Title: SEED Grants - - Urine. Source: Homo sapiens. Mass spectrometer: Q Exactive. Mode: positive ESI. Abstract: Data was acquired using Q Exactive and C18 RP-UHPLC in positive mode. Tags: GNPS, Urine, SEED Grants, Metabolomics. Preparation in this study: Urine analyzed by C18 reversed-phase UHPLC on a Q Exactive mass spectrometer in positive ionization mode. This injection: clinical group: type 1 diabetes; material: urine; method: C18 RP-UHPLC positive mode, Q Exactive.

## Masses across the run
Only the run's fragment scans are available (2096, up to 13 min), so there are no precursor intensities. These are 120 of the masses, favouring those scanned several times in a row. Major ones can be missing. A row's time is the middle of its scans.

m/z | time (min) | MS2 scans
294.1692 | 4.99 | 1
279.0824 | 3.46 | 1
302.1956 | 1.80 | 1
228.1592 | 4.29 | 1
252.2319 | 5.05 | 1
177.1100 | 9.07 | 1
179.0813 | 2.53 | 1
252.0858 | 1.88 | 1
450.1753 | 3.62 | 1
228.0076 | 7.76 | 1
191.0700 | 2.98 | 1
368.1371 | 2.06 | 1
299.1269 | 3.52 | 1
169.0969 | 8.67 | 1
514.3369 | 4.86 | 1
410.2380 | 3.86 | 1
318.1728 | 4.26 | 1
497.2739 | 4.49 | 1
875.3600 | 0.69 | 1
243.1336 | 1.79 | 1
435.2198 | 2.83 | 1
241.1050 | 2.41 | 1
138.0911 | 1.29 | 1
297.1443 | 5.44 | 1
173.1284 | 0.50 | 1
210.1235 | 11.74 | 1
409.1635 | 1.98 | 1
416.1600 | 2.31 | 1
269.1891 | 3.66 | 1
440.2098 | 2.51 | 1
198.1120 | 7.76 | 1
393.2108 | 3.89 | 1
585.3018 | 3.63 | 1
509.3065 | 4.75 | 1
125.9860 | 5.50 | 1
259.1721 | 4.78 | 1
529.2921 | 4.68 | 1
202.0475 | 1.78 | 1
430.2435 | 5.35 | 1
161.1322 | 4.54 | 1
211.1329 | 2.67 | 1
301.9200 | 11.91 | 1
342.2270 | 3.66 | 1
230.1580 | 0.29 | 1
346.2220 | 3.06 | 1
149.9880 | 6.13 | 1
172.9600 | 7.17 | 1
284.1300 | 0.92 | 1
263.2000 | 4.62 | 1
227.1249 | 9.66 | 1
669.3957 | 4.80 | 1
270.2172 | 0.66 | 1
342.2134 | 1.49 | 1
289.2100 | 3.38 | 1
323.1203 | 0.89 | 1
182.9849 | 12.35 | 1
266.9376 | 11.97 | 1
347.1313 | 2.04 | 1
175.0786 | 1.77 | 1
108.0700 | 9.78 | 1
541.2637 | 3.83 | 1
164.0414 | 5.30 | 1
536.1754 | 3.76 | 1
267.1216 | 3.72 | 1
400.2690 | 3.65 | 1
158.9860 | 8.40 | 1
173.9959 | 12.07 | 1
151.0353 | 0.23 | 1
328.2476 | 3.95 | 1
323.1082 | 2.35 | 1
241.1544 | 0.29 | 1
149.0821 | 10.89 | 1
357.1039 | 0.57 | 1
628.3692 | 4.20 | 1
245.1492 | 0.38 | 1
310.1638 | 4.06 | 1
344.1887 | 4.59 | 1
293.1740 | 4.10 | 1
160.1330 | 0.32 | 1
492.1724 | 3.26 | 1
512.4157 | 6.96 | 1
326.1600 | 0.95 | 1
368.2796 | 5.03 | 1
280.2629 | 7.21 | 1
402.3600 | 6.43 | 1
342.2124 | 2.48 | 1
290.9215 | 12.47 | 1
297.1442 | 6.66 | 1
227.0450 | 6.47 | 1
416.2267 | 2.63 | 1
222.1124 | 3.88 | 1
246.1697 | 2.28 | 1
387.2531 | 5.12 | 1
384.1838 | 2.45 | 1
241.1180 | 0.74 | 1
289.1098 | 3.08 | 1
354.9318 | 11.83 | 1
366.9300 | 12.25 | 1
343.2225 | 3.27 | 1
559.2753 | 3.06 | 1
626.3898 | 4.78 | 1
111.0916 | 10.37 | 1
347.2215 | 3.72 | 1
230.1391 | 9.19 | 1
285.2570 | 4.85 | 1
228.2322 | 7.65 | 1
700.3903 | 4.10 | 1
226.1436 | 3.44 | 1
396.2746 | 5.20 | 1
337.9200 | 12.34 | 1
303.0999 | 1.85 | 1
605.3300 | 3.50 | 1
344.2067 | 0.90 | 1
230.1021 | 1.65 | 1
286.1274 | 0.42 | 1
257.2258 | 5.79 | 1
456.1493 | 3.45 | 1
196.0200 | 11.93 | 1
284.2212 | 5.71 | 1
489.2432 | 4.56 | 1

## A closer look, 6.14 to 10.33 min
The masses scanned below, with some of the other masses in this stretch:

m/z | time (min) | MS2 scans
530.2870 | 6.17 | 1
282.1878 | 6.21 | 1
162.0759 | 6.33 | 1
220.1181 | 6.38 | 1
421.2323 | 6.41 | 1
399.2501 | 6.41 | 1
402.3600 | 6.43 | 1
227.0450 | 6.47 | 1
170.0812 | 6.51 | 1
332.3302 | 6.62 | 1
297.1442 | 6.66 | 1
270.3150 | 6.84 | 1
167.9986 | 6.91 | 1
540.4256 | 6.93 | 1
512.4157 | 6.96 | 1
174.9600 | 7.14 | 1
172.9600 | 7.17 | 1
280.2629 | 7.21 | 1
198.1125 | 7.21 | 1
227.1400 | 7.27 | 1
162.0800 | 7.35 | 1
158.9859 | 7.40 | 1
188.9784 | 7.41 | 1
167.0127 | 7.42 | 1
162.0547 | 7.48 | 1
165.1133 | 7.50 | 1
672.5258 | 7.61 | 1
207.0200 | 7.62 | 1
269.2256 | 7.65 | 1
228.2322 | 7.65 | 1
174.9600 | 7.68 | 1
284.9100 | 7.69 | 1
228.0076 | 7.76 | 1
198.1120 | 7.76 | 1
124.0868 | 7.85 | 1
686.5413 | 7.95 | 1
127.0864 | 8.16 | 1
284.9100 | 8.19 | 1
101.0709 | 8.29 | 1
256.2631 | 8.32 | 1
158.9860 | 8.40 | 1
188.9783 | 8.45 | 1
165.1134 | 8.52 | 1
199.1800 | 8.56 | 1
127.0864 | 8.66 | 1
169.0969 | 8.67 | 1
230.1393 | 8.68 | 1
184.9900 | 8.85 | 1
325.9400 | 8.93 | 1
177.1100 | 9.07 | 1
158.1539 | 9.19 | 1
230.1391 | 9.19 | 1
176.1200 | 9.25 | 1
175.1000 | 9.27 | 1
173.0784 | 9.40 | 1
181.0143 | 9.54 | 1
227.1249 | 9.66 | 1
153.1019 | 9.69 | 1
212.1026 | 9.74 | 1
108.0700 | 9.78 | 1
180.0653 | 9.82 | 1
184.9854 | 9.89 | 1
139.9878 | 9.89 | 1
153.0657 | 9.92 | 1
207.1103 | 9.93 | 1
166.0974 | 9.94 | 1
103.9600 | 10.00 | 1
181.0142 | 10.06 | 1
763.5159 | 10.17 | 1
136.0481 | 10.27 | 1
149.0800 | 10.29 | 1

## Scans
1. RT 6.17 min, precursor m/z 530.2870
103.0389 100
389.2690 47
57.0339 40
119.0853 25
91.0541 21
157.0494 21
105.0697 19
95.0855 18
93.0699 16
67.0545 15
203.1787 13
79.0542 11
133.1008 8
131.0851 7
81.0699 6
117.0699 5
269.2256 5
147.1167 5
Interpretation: The ion is C26H45NO8P+. Confidence 0.92. Class: Glycerophospholipids.
Peaks:
  m/z 57.0339 C3H5O+
  m/z 67.0545 C5H7+
  m/z 79.0542 C6H7+
  m/z 81.0699 C6H9+
  m/z 91.0541 C7H7+
  m/z 93.0699 C7H9+
  m/z 95.0855 C7H11+
  m/z 103.0389 C4H7O3+
  m/z 105.0697 C8H9+
  m/z 117.0699 C9H9+
  m/z 119.0853 C9H11+
  m/z 131.0851 C10H11+
  m/z 133.1008 C10H13+
  m/z 147.1167 C11H15+
  m/z 157.0494 C7H9O4+
  m/z 203.1787 C15H23+
  m/z 269.2256 C20H29+
  m/z 389.2690 C24H37O4+

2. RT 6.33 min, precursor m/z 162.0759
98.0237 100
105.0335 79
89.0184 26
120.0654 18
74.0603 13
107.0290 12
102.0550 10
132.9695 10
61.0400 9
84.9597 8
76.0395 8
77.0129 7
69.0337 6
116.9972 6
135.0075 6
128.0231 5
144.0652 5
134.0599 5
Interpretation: C6H12NO4+; most likely C6H11NO4 as [M+H]+. No structure assigned. Confidence 0.97.
Structure candidates for C6H11NO4 [M+H]+, most likely first:
  N-acetyl-threonine, CC(=O)NC(C(=O)O)C(C)O 6%
  3-hydroxybutyroyl glycine, CC(O)CC(=O)NCC(=O)O 4%
  none of these 90%
Peaks:
  m/z 69.0337 C4H5O+ (loss of C2H7NO3)
  m/z 74.0603 C3H8NO+ (loss of C3H4O3)
  m/z 76.0395 C2H6NO2+ (loss of C4H6O2)
  m/z 98.0237 C4H4NO2+
  m/z 102.0550 C4H8NO2+ (loss of C2H4O2)
  m/z 120.0654 C4H10NO3+ (loss of C2H2O)
  m/z 144.0652 C6H10NO3+ (loss of H2O)

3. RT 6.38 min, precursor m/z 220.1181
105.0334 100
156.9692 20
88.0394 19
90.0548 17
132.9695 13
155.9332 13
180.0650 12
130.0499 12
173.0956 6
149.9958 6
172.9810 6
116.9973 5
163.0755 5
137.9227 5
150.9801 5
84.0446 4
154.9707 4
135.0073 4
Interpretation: C9H18NO5+; most likely C9H17NO5 as [M+H]+. No structure assigned. Confidence 0.92.
Structure candidates for C9H17NO5 [M+H]+, most likely first:
  pantothenic acid, CC(C)(CO)C(O)C(=O)NCCC(=O)O 8%
  2-[(2,4-dihydroxy-3,3-dimethylbutanoyl)amino]propanoic acid, CC(NC(=O)C(O)C(C)(C)CO)C(=O)O 5%
  none of these 87%
Peaks:
  m/z 84.0446 C4H6NO+
  m/z 88.0394 C3H6NO2+
  m/z 90.0548 C3H8NO2+
  m/z 105.0334 C7H5O+
  m/z 130.0499 C5H8NO3+ (loss of C4H10O2)

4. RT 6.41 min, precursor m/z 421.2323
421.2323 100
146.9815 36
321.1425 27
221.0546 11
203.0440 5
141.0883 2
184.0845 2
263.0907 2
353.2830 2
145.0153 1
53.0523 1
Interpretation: C18H39NaO7P+; most likely C18H39O7P as [M+Na]+. No structure assigned. Confidence 1.00.
Structure candidates for C18H39O7P [M+Na]+, most likely first:
  Tri(butoxyethyl)phosphate, CCCCOCCOP(=O)(OCCOCCCC)OCCOCCCC 17%
  none of these 83%
Peaks:
  m/z 141.0883 C6H14NaO2+
  m/z 146.9815 C2H5NaO4P+
  m/z 203.0440 C6H13NaO4P+
  m/z 221.0546 C6H15NaO5P+
  m/z 321.1425 C12H27NaO6P+
  m/z 421.2323 precursor

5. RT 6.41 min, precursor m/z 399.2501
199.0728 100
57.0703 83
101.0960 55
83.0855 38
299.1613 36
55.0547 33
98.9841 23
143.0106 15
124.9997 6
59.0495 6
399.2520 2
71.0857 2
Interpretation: Comes out with scan 4, and the two masses fit one molecule, C18H39O7P, as [M+Na]+ there and [M+H]+ here. C18H39O7P, seen as [M+H]+; assigned to Tri(butoxyethyl)phosphate, CCCCOCCOP(=O)(OCCOCCCC)OCCOCCCC. Confidence 0.97.
Structure candidates for C18H39O7P [M+H]+, most likely first:
  Tri(butoxyethyl)phosphate, CCCCOCCOP(=O)(OCCOCCCC)OCCOCCCC 97%
  none of these 3%
Peaks:
  m/z 55.0547 C4H7+
  m/z 57.0703 C4H9+ (*CCCC)
  m/z 59.0495 C3H7O+
  m/z 83.0855 C6H11+
  m/z 98.9841 H4O4P+
  m/z 101.0960 C6H13O+ (*CCOCCCC)
  m/z 124.9997 C2H6O4P+
  m/z 143.0106 C2H8O5P+
  m/z 199.0728 C6H16O5P+
  m/z 299.1613 C12H28O6P+ (*OP(=O)(OCCOCCCC)OCCOCCCC)
  m/z 399.2520 precursor

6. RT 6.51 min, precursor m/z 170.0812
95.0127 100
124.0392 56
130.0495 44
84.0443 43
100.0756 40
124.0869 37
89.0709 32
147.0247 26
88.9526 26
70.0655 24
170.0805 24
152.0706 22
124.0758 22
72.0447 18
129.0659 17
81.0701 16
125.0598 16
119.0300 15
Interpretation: The ion is C8H12NO3+. Confidence 1.00.
Peaks:
  m/z 70.0655 C4H8N+
  m/z 72.0447 C3H6NO+ (loss of C5H6O2)
  m/z 81.0701 C6H9+ (loss of C2H3NO3)
  m/z 84.0443 C4H6NO+ (loss of C4H6O2)
  m/z 95.0127 C5H3O2+ (loss of C3H9NO)
  m/z 100.0756 C5H10NO+ (loss of C3H2O2)
  m/z 124.0392 C6H6NO2+ (loss of C2H6O)
  m/z 124.0758 C7H10NO+ (loss of CH2O2)
  m/z 125.0598 C7H9O2+ (loss of CH3NO)
  m/z 130.0495 C5H8NO3+ (loss of C3H4)
  m/z 152.0706 C8H10NO2+ (loss of H2O)
  m/z 170.0805 precursor

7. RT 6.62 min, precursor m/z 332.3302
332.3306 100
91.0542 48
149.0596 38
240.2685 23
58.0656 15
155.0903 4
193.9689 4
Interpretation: [M]+ of C23H42N: Benzyl-dimethyl-tetradecylammonium, CCCCCCCCCCCCCC[N+](C)(C)Cc1ccccc1, or an isomer much like it. Confidence 0.98.
Peaks:
  m/z 58.0656 C3H8N+
  m/z 91.0542 C7H7+
  m/z 240.2685 C16H34N+ (loss of C7H8)
  m/z 332.3306 precursor

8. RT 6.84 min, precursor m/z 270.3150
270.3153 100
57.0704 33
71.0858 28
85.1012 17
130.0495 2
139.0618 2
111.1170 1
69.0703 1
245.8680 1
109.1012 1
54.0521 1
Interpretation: The ion is C18H40N+. Confidence 1.00. Class: Organonitrogen compounds.
Peaks:
  m/z 57.0704 C4H9+
  m/z 69.0703 C5H9+
  m/z 71.0858 C5H11+
  m/z 85.1012 C6H13+
  m/z 111.1170 C8H15+
  m/z 270.3153 precursor

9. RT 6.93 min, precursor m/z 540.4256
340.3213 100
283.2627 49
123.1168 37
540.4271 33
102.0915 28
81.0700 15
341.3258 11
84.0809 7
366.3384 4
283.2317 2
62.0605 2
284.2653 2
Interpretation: The ion is C31H58NO6+. Confidence 0.99.
Peaks:
  m/z 81.0700 C6H9+
  m/z 84.0809 C5H10N+
  m/z 102.0915 C5H12NO+
  m/z 123.1168 C9H15+
  m/z 283.2627 C18H35O2+
  m/z 340.3213 C21H42NO2+
  m/z 540.4271 precursor

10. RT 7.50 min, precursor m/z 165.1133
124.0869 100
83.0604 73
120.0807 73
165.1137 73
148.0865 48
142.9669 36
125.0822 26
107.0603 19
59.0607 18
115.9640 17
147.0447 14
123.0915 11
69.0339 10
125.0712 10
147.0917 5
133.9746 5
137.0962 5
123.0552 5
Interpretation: The ion is C8H13N4+. Confidence 0.94.
Peaks:
  m/z 59.0607 C2H7N2+
  m/z 83.0604 C4H7N2+ (loss of C4H6N2)
  m/z 107.0603 C6H7N2+ (loss of C2H6N2)
  m/z 123.0915 C7H11N2+ (loss of CH2N2)
  m/z 124.0869 C6H10N3+ (loss of C2H3N)
  m/z 125.0822 C5H9N4+ (loss of C3H4)
  m/z 148.0865 C8H10N3+ (loss of NH3)
  m/z 165.1137 precursor

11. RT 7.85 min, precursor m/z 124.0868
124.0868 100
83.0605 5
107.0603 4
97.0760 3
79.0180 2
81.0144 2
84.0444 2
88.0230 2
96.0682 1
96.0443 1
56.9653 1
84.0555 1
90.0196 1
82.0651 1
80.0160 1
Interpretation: The ion is C6H10N3+. Confidence 1.00.
Peaks:
  m/z 82.0651 C5H8N+ (loss of CH2N2)
  m/z 83.0605 C4H7N2+ (loss of C2H3N)
  m/z 84.0555 C3H6N3+ (loss of C3H4)
  m/z 97.0760 C5H9N2+ (loss of HCN)
  m/z 107.0603 C6H7N2+ (loss of NH3)
  m/z 124.0868 precursor

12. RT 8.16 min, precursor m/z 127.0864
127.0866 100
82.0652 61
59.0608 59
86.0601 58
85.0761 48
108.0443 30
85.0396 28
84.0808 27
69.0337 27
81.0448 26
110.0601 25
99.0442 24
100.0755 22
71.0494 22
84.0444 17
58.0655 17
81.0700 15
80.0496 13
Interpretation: The ion is C6H11N2O+. Confidence 0.99.
Peaks:
  m/z 58.0655 C3H8N+ (loss of C3H3NO)
  m/z 59.0608 C2H7N2+ (loss of C4H4O)
  m/z 69.0337 C4H5O+ (loss of C2H6N2)
  m/z 71.0494 C4H7O+ (loss of C2H4N2)
  m/z 80.0496 C5H6N+ (loss of CH5NO)
  m/z 81.0448 C4H5N2+ (loss of C2H6O)
  m/z 82.0652 C5H8N+ (loss of CH3NO)
  m/z 84.0444 C4H6NO+ (loss of C2H5N)
  m/z 84.0808 C5H10N+ (loss of HNCO)
  m/z 85.0396 C3H5N2O+ (loss of C3H6)
  m/z 85.0761 C4H9N2+ (loss of C2H2O)
  m/z 86.0601 C4H8NO+ (loss of C2H3N)
  m/z 100.0755 C5H10NO+ (loss of HCN)
  m/z 110.0601 C6H8NO+ (loss of NH3)
  m/z 127.0866 precursor

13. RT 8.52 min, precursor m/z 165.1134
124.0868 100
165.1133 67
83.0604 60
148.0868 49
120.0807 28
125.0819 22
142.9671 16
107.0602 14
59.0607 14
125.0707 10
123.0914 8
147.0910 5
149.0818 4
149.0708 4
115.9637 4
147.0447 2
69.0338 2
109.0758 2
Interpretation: The ion is C8H13N4+. Confidence 1.00.
Peaks:
  m/z 59.0607 C2H7N2+
  m/z 83.0604 C4H7N2+ (loss of C4H6N2)
  m/z 107.0602 C6H7N2+ (loss of C2H6N2)
  m/z 123.0914 C7H11N2+ (loss of CH2N2)
  m/z 124.0868 C6H10N3+ (loss of C2H3N)
  m/z 125.0819 C5H9N4+ (loss of C3H4)
  m/z 148.0868 C8H10N3+ (loss of NH3)
  m/z 149.0818 C7H9N4+ (loss of CH4)
  m/z 165.1133 precursor

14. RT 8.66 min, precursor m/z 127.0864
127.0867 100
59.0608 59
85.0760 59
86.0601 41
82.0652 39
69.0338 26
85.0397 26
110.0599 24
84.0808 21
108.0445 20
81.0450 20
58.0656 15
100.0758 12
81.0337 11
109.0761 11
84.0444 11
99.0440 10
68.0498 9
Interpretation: The ion is C6H11N2O+. Confidence 0.99.
Peaks:
  m/z 58.0656 C3H8N+ (loss of C3H3NO)
  m/z 59.0608 C2H7N2+ (loss of C4H4O)
  m/z 68.0498 C4H6N+ (loss of C2H5NO)
  m/z 69.0338 C4H5O+ (loss of C2H6N2)
  m/z 81.0337 C5H5O+ (loss of CH6N2)
  m/z 81.0450 C4H5N2+ (loss of C2H6O)
  m/z 82.0652 C5H8N+ (loss of CH3NO)
  m/z 84.0444 C4H6NO+ (loss of C2H5N)
  m/z 84.0808 C5H10N+ (loss of HNCO)
  m/z 85.0397 C3H5N2O+ (loss of C3H6)
  m/z 85.0760 C4H9N2+ (loss of C2H2O)
  m/z 86.0601 C4H8NO+ (loss of C2H3N)
  m/z 100.0758 C5H10NO+ (loss of HCN)
  m/z 109.0761 C6H9N2+ (loss of H2O)
  m/z 110.0599 C6H8NO+ (loss of NH3)
  m/z 127.0867 precursor

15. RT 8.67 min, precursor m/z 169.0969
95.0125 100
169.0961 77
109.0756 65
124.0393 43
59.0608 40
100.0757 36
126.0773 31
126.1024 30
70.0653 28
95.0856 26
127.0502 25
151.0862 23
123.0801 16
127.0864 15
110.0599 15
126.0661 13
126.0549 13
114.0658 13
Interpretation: C8H13N2O2+; most likely C8H12N2O2 as [M+H]+. No structure assigned. Confidence 0.91.
Structure candidates for C8H12N2O2 [M+H]+, most likely first:
  N-(3-aminopropyl)furan-2-carboxamide, NCCCNC(=O)c1ccco1 49%
  none of these 51%
Peaks:
  m/z 59.0608 C2H7N2+
  m/z 70.0653 C4H8N+ (loss of C4H5NO2)
  m/z 95.0125 C5H3O2+ (loss of C3H10N2)
  m/z 95.0856 C7H11+ (loss of CH2N2O2)
  m/z 100.0757 C5H10NO+ (loss of C3H3NO)
  m/z 109.0756 C6H9N2+ (loss of C2H4O2)
  m/z 110.0599 C6H8NO+ (loss of C2H5NO)
  m/z 124.0393 C6H6NO2+ (loss of C2H7N)
  m/z 126.0549 C6H8NO2+ (loss of C2H5N)
  m/z 127.0502 C5H7N2O2+ (loss of C3H6)
  m/z 127.0864 C6H11N2O+ (loss of C2H2O)
  m/z 151.0862 C8H11N2O+ (loss of H2O)
  m/z 169.0961 precursor

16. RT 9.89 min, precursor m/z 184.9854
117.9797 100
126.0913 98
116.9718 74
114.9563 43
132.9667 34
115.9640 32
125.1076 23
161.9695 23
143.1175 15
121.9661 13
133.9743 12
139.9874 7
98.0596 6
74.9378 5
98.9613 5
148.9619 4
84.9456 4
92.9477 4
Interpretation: Reads as inorganic or metal-containing ion. Confidence 0.80.

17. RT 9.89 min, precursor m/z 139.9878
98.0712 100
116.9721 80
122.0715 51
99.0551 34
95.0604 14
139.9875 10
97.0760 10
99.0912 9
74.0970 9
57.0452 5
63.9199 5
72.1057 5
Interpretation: No annotation.

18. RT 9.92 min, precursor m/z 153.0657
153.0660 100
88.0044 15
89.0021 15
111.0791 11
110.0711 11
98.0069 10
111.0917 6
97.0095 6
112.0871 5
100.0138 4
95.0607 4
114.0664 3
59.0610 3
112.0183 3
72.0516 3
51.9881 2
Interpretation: Tentative composition C7H9N2O2+. This scan alone may not settle the call.

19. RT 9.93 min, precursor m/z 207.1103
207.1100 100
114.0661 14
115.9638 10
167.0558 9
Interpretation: Tentative composition C9H16N2NaO2+. Another ion of the same compound would help confirm this.

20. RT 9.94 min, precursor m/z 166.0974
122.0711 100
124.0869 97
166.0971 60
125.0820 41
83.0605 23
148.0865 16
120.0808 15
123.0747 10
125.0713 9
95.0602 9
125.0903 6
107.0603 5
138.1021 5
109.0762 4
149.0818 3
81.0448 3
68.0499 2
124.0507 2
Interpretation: C8H12N3O+; most likely C8H11N3O as [M+H]+. No structure assigned. Confidence 0.88.
Structure candidates for C8H11N3O [M+H]+, most likely first:
  N-[(2-methylpyrimidin-4-yl)methyl]acetamide, CC(=O)NCc1ccnc(C)n1 5%
  CC(=O)Cc1cnc(C)nc1N (in silico) 5%
  Cc1ncc(CCC=O)c(N)n1 (in silico) 3%
  none of these 87%
Peaks:
  m/z 83.0605 C4H7N2+ (loss of C4H5NO)
  m/z 95.0602 C5H7N2+ (loss of C3H5NO)
  m/z 107.0603 C6H7N2+ (loss of C2H5NO)
  m/z 109.0762 C6H9N2+ (loss of C2H3NO)
  m/z 122.0711 C6H8N3+ (loss of C2H4O)
  m/z 124.0869 C6H10N3+ (loss of C2H2O)
  m/z 125.0713 C6H9N2O+ (loss of C2H3N)
  m/z 138.1021 C7H12N3+ (loss of CO)
  m/z 148.0865 C8H10N3+ (loss of H2O)
  m/z 166.0971 precursor

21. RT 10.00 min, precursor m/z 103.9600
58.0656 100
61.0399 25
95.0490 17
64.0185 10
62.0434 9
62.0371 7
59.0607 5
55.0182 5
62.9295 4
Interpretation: Unassigned.

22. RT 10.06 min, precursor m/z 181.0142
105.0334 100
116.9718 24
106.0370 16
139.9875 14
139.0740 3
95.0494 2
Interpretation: Reads as inorganic or metal-containing ion. Confidence 0.80.

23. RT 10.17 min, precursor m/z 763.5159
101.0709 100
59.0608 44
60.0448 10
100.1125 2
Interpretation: Small ions: 101.0709 C4H9N2O+, 60.0448 C2H6NO+, 59.0608 C2H7N2+.

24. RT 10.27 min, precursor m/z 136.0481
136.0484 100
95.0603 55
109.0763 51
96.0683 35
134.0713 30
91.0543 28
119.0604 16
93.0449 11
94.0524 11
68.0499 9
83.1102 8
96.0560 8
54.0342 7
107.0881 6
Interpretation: Small ions: 68.0499 C4H6N+, 54.0342 C3H4N+.

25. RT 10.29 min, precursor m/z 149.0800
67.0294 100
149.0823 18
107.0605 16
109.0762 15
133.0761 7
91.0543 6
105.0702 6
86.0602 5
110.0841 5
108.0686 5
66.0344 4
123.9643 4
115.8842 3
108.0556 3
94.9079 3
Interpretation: C7H9N4+; most likely C7H8N4 as [M+H]+. No structure assigned. Confidence 0.89.
Peaks:
  m/z 66.0344 C4H4N+ (loss of C3H5N3)
  m/z 67.0294 C3H3N2+ (loss of C4H6N2)
  m/z 107.0605 C6H7N2+ (loss of CH2N2)
  m/z 109.0762 C6H9N2+ (loss of CN2)
  m/z 149.0823 precursor

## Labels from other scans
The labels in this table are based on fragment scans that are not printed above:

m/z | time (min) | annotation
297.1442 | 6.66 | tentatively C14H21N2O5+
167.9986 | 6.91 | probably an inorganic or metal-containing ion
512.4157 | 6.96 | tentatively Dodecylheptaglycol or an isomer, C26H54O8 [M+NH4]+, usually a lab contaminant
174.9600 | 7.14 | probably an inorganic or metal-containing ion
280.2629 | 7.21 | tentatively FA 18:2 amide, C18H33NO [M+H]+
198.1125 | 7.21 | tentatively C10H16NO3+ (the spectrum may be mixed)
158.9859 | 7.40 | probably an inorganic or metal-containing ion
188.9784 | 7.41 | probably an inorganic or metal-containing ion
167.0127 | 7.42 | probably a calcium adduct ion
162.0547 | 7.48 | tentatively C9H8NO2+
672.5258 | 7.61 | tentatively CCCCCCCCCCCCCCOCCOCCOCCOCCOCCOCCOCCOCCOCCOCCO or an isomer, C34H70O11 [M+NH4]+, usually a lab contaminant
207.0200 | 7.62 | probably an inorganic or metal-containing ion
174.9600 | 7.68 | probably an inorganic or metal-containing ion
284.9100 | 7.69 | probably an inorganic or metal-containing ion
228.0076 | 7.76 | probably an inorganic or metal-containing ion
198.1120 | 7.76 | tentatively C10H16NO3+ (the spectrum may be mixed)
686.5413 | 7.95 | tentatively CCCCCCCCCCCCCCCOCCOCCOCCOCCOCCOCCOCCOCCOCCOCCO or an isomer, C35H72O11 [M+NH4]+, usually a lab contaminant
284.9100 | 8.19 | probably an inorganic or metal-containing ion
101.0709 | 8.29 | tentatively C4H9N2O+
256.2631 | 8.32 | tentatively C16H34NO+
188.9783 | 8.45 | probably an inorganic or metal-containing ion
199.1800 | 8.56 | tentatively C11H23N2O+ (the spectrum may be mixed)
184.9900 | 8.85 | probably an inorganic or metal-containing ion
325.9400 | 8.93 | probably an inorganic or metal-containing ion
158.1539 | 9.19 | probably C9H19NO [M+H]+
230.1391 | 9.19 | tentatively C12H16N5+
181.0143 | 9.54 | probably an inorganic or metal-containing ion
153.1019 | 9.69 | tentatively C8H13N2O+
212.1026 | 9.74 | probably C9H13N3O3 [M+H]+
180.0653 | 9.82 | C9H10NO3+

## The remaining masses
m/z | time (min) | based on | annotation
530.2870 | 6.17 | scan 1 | C26H45NO8P+
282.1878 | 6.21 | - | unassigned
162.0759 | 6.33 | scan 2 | probably C6H11NO4 [M+H]+
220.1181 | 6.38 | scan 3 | probably C9H17NO5 [M+H]+
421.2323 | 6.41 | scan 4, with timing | probably [M+Na]+ of the molecule that gives 399.2501 (Tri(butoxyethyl)phosphate), usually a lab contaminant
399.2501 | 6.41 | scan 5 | Tri(butoxyethyl)phosphate, C18H39O7P [M+H]+, usually a lab contaminant
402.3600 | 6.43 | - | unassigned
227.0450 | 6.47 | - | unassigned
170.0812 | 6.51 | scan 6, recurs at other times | C8H12NO3+ (perhaps background, or a peak's tail)
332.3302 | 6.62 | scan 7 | Benzyl-dimethyl-tetradecylammonium or an isomer, C23H42N [M]+, usually a lab contaminant
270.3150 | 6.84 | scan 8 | C18H40N+
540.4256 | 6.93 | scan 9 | C31H58NO6+
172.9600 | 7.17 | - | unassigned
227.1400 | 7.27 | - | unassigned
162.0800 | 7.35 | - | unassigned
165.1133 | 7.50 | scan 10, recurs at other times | C8H13N4+ (perhaps background, or a peak's tail)
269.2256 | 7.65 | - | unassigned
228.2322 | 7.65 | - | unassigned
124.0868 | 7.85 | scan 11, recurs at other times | C6H10N3+ (perhaps background, or a peak's tail)
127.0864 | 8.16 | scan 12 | C6H11N2O+
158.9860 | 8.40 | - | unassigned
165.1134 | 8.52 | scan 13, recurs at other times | C8H13N4+ (perhaps background, or a peak's tail)
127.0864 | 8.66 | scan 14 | C6H11N2O+
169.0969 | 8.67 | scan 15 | probably C8H12N2O2 [M+H]+
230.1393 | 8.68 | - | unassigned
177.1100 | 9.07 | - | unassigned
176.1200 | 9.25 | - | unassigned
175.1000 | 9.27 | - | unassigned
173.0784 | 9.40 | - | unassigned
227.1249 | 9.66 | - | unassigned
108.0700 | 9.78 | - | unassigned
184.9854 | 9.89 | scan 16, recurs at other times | probably an inorganic or metal-containing ion (perhaps background, or a peak's tail)
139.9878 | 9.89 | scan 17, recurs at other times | unassigned (perhaps background, or a peak's tail)
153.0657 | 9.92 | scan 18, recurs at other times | tentatively C7H9N2O2+ (perhaps background, or a peak's tail)
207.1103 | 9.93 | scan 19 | tentatively C9H16N2NaO2+
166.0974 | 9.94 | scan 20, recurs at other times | probably C8H11N3O [M+H]+ (perhaps background, or a peak's tail)
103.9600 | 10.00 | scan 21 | unassigned
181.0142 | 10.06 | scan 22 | probably an inorganic or metal-containing ion
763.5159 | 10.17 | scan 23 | unassigned
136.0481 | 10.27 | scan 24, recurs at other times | unassigned (perhaps background, or a peak's tail)
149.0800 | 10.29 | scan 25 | probably C7H8N4 [M+H]+

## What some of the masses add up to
- At 6.41 min, 2 masses probably come from one molecule, Tri(butoxyethyl)phosphate (C18H39O7P), usually a lab contaminant: 399.2501 [M+H]+ and 421.2323 [M+Na]+.